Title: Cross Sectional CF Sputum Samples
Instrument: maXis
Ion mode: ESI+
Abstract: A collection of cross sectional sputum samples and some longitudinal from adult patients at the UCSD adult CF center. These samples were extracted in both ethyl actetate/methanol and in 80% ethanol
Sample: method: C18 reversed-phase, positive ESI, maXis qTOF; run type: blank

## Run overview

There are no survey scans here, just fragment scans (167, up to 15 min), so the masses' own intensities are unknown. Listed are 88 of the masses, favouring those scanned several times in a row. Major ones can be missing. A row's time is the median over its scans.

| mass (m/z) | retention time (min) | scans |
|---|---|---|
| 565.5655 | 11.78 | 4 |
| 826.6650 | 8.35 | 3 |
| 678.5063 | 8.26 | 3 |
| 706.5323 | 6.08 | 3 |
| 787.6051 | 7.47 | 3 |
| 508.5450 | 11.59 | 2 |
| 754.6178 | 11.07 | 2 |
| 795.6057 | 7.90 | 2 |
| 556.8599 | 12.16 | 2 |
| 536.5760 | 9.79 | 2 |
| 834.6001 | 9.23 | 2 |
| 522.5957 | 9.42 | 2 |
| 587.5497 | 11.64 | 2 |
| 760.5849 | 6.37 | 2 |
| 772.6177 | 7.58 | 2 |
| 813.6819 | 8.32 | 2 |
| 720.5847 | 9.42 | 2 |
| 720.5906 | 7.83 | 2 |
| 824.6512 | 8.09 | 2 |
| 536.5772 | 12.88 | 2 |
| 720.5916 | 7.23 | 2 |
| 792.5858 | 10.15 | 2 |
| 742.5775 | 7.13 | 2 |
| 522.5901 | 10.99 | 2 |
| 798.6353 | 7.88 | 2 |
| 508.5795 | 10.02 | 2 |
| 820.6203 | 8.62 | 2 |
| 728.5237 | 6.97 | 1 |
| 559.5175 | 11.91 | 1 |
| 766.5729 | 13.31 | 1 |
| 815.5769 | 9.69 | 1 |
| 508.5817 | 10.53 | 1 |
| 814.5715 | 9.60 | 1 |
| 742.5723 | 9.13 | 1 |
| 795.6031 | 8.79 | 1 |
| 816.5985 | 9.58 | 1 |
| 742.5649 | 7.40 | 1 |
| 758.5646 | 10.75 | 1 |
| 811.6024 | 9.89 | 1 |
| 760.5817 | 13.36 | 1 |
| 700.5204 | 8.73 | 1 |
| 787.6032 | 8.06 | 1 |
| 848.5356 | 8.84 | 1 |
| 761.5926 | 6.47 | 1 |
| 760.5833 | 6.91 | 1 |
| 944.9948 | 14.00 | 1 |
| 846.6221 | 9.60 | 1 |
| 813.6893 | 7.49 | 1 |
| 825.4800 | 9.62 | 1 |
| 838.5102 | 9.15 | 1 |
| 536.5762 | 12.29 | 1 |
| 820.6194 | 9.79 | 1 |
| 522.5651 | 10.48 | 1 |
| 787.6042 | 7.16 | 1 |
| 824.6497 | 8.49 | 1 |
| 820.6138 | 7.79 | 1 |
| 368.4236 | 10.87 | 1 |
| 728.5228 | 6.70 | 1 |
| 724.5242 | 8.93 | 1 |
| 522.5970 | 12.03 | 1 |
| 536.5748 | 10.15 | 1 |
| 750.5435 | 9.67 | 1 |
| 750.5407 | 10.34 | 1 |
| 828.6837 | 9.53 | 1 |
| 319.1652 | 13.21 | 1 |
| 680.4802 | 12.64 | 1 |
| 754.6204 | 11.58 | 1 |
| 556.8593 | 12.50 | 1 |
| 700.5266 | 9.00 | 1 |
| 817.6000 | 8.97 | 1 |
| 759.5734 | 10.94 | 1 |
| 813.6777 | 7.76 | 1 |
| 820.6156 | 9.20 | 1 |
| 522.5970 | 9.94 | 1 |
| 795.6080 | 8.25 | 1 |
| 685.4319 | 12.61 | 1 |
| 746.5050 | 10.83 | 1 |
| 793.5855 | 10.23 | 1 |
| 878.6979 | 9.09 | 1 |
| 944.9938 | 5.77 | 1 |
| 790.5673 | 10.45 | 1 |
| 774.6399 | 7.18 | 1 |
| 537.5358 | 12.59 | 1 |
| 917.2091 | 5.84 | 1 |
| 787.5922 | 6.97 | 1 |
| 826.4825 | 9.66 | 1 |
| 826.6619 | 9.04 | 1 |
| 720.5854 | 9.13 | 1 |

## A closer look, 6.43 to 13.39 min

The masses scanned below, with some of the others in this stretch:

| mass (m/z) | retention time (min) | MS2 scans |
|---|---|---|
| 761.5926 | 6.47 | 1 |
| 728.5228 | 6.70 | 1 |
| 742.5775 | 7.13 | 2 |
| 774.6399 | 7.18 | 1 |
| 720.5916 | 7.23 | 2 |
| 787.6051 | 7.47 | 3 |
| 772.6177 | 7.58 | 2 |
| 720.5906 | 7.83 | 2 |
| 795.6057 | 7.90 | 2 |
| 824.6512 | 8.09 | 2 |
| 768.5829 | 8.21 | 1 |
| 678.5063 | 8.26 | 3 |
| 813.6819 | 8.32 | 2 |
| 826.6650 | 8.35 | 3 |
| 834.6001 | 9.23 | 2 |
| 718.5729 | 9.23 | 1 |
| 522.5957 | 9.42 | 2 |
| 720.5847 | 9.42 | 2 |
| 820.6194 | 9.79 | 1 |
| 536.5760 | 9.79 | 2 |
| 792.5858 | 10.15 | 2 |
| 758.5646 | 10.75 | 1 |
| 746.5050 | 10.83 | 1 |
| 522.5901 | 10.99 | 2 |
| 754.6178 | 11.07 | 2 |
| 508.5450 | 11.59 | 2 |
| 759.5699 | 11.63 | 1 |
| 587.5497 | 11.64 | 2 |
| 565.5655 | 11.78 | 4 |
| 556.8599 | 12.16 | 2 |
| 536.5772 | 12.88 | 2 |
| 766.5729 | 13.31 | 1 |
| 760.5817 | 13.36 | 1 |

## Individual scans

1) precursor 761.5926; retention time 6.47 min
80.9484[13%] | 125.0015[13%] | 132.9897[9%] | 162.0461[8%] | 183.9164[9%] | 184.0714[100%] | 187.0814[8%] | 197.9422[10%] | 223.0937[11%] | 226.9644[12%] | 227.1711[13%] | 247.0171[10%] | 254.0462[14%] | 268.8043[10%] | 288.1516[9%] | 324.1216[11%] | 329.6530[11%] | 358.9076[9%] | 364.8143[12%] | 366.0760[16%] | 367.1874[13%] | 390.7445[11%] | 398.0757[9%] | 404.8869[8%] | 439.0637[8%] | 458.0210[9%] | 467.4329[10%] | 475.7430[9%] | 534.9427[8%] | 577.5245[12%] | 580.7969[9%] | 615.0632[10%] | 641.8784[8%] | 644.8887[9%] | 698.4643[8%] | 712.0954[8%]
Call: Ion formula probably C45H82N2O5P+.

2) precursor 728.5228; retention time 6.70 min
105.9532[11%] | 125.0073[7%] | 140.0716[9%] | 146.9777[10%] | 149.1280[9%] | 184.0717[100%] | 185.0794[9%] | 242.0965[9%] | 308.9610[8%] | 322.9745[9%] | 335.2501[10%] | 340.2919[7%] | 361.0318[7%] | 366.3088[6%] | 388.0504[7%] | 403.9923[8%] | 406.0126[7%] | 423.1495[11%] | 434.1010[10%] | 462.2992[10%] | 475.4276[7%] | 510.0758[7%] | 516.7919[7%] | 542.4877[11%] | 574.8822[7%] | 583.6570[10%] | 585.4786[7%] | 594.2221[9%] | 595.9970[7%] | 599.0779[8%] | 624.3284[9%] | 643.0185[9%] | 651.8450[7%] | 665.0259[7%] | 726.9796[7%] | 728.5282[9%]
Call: Likely the lipid PC 32:3 (C40H74NO8P, [M+H]+). Estimated probability 0.74.
Peak formulas, by exact mass:
  140.0716 C7H10NO2+
  242.0965 C18H12N+
  462.2992 C23H45NO6P+
  475.4276 C28H60O3P+
  728.5282 C40H75NO8P+ precursor

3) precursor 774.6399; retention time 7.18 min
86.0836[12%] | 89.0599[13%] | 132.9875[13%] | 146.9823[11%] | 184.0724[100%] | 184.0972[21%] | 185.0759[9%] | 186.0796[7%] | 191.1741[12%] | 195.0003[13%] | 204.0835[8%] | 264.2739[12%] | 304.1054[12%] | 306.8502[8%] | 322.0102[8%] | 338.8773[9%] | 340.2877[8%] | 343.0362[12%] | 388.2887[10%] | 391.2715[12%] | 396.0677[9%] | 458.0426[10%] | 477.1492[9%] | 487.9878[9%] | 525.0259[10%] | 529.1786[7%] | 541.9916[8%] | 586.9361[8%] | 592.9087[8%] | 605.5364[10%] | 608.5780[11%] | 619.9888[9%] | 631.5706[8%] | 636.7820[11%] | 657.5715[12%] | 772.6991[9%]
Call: A weak lead: PC O-36:1, C44H88NO7P, [M+H]+. This scan alone may not settle the call. Estimated probability 0.68.
Peak formulas, by exact mass:
  184.0972 C9H14NO3+
  304.1054 C13H21O6P+•
  608.5780 C42H74NO+

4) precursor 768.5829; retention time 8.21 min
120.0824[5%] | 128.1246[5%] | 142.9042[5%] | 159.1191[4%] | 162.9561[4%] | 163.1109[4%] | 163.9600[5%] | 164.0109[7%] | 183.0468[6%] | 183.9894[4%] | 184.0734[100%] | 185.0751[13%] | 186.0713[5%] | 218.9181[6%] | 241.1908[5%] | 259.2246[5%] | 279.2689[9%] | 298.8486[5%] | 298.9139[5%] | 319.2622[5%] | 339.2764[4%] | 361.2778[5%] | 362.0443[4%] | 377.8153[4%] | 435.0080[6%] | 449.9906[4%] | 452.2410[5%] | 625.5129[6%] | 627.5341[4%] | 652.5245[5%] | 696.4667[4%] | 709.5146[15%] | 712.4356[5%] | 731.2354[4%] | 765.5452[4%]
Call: Ion formula probably C44H83NO7P+. This scan alone may not settle the call. Estimated probability 0.71.
Peak formulas, by exact mass:
  163.1109 C11H15O+
  164.0109 C4H7NO4P+
  279.2689 C19H35O+
  319.2622 C21H35O2+
  627.5341 C41H71O4+
  709.5146 C41H74O7P+ (loss of C3H9N)

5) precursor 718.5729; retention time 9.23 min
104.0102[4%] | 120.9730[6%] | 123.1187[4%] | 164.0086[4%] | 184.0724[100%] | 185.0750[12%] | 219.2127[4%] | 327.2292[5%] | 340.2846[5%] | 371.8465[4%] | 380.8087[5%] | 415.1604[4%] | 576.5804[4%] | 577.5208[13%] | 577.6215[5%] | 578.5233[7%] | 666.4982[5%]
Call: Lipid: PC O-32:1 (C40H80NO7P, [M+H]+).
Peak formulas, by exact mass:
  327.2292 C15H36O5P+
  340.2846 C20H38NO3+
  577.5208 C37H69O4+
  578.5233 C33H73NO4P+ (loss of C7H8O3)

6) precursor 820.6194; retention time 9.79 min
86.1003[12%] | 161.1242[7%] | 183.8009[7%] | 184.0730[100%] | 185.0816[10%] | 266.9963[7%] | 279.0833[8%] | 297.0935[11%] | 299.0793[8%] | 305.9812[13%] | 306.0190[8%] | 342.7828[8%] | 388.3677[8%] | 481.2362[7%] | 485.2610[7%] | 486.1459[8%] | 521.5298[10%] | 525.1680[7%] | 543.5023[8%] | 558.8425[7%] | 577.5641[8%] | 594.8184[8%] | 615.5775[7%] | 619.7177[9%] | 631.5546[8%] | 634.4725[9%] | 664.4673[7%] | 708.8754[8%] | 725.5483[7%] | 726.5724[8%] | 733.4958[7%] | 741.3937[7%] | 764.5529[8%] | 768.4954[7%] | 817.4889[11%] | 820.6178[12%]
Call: ether phosphatidylcholine; PC O-40:6; C48H86NO7P; [M+H]+.
Peak formulas, by exact mass:
  185.0816 C9H13O4+
  481.2362 C25H38O7P+
  521.5298 C35H69O2+
  664.4673 C38H67NO6P+ (loss of C10H20O)
  725.5483 C42H78O7P+ (loss of C6H9N)
  820.6178 C48H87NO7P+ precursor

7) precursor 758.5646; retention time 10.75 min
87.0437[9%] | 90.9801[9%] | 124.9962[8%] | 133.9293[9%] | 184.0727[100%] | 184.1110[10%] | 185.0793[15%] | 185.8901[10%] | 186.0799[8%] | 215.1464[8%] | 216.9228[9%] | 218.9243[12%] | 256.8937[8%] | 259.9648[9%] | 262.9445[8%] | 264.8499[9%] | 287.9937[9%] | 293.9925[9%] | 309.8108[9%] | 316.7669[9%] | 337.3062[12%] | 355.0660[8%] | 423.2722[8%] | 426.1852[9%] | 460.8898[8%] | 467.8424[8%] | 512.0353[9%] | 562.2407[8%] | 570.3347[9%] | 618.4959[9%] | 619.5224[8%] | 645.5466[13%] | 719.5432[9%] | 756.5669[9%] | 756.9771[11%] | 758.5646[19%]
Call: phosphatidylcholine; PC 34:2; C42H80NO8P; [M+H]+.
Peak formulas, by exact mass:
  87.0437 C4H7O2+
  184.1110 C13H14N+
  619.5224 C39H72O3P+ (loss of C3H9NO5)
  645.5466 C41H73O5+
  758.5646 C42H81NO8P+ precursor

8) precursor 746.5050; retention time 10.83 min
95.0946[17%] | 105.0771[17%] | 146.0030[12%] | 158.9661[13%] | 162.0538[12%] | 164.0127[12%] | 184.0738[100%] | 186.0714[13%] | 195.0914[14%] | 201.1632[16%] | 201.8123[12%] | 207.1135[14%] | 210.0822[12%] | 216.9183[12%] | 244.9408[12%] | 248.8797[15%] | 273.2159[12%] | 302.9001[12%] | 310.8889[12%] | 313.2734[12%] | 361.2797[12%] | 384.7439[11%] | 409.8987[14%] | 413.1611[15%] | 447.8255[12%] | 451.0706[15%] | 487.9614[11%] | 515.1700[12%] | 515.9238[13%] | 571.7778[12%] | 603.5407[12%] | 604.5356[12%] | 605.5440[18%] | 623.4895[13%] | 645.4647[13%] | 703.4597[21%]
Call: Ion formula probably C41H74NNaO7P+. Another ion of the same compound would help confirm this.

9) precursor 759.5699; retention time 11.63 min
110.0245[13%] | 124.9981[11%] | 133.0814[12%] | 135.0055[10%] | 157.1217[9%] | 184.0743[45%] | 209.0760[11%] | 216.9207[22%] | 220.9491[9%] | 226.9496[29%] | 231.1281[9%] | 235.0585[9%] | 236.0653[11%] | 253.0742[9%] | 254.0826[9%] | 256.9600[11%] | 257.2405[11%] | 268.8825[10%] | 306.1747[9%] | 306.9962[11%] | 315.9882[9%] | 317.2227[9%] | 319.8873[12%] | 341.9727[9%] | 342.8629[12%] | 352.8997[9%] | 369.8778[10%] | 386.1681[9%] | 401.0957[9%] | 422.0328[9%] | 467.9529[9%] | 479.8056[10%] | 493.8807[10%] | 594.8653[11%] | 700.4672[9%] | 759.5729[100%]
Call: Ion formula probably C42H81NO8P+. What was isolated is the M+1 isotope of that ion.

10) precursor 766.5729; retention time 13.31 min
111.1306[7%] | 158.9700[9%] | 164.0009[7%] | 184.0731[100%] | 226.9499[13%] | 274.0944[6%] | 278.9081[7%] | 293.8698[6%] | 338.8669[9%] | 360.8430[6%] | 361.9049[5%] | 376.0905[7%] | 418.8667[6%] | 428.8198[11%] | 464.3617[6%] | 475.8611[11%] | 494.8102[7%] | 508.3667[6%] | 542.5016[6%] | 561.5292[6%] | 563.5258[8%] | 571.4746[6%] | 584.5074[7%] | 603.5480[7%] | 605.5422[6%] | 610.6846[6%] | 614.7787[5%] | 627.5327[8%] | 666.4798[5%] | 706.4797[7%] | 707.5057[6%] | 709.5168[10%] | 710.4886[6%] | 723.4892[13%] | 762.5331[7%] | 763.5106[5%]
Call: Ion formula probably C44H81NO7P+. Estimated probability 0.88. Class: Glycerophospholipids.
Peak formulas, by exact mass:
  158.9700 CH4O7P+
  571.4746 C37H63O4+ (loss of C7H18NO3P)
  627.5327 C41H71O4+ (loss of C3H10NO3P)
  707.5057 C41H72O7P+ (loss of C3H9N)
  709.5168 C41H74O7P+ (loss of C3H7N)

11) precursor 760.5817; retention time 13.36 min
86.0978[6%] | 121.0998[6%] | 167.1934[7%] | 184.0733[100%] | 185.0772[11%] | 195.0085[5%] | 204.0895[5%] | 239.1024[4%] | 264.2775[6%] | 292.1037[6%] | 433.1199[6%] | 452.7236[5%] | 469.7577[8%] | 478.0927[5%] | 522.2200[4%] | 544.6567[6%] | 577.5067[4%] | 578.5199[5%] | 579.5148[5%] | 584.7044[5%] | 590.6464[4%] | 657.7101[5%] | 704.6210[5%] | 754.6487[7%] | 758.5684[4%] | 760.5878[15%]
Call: PC 34:1, C42H82NO8P, [M+H]+; phosphatidylcholine by its class-specific fragments.

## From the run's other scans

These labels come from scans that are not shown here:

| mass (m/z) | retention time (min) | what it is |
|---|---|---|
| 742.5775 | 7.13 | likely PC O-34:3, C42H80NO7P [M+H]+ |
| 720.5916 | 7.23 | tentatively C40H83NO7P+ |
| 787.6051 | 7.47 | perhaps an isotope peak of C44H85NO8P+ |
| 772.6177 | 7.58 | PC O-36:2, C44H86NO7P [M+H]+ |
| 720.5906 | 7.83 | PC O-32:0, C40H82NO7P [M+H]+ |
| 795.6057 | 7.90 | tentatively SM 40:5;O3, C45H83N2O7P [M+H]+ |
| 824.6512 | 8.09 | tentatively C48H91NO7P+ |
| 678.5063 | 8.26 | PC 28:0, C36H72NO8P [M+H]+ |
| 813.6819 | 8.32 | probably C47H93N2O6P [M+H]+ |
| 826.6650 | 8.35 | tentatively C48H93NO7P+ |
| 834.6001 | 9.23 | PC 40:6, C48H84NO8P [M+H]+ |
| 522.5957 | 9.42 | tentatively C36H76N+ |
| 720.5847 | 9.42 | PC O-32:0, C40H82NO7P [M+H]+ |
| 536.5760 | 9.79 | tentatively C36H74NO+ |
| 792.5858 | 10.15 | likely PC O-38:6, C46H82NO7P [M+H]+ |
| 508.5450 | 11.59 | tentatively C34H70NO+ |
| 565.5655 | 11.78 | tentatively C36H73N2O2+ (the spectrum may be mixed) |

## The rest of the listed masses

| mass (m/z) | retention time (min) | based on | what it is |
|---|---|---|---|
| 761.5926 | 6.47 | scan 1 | tentatively C45H82N2O5P+ |
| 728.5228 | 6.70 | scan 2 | likely PC 32:3, C40H74NO8P [M+H]+ |
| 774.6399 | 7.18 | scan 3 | tentatively PC O-36:1, C44H88NO7P [M+H]+ |
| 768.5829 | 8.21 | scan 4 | tentatively C44H83NO7P+ |
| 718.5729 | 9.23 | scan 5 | PC O-32:1, C40H80NO7P [M+H]+ |
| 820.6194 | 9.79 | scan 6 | PC O-40:6, C48H86NO7P [M+H]+ |
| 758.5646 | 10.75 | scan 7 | PC 34:2, C42H80NO8P [M+H]+ |
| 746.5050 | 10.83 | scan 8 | tentatively C41H74NNaO7P+ |
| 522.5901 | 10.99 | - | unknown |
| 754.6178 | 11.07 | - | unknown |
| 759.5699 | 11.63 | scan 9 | perhaps an isotope peak of C42H81NO8P+ |
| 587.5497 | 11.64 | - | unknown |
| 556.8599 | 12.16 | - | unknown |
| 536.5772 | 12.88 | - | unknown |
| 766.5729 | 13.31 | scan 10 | tentatively C44H81NO7P+ |
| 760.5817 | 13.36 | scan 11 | PC 34:1, C42H82NO8P [M+H]+ |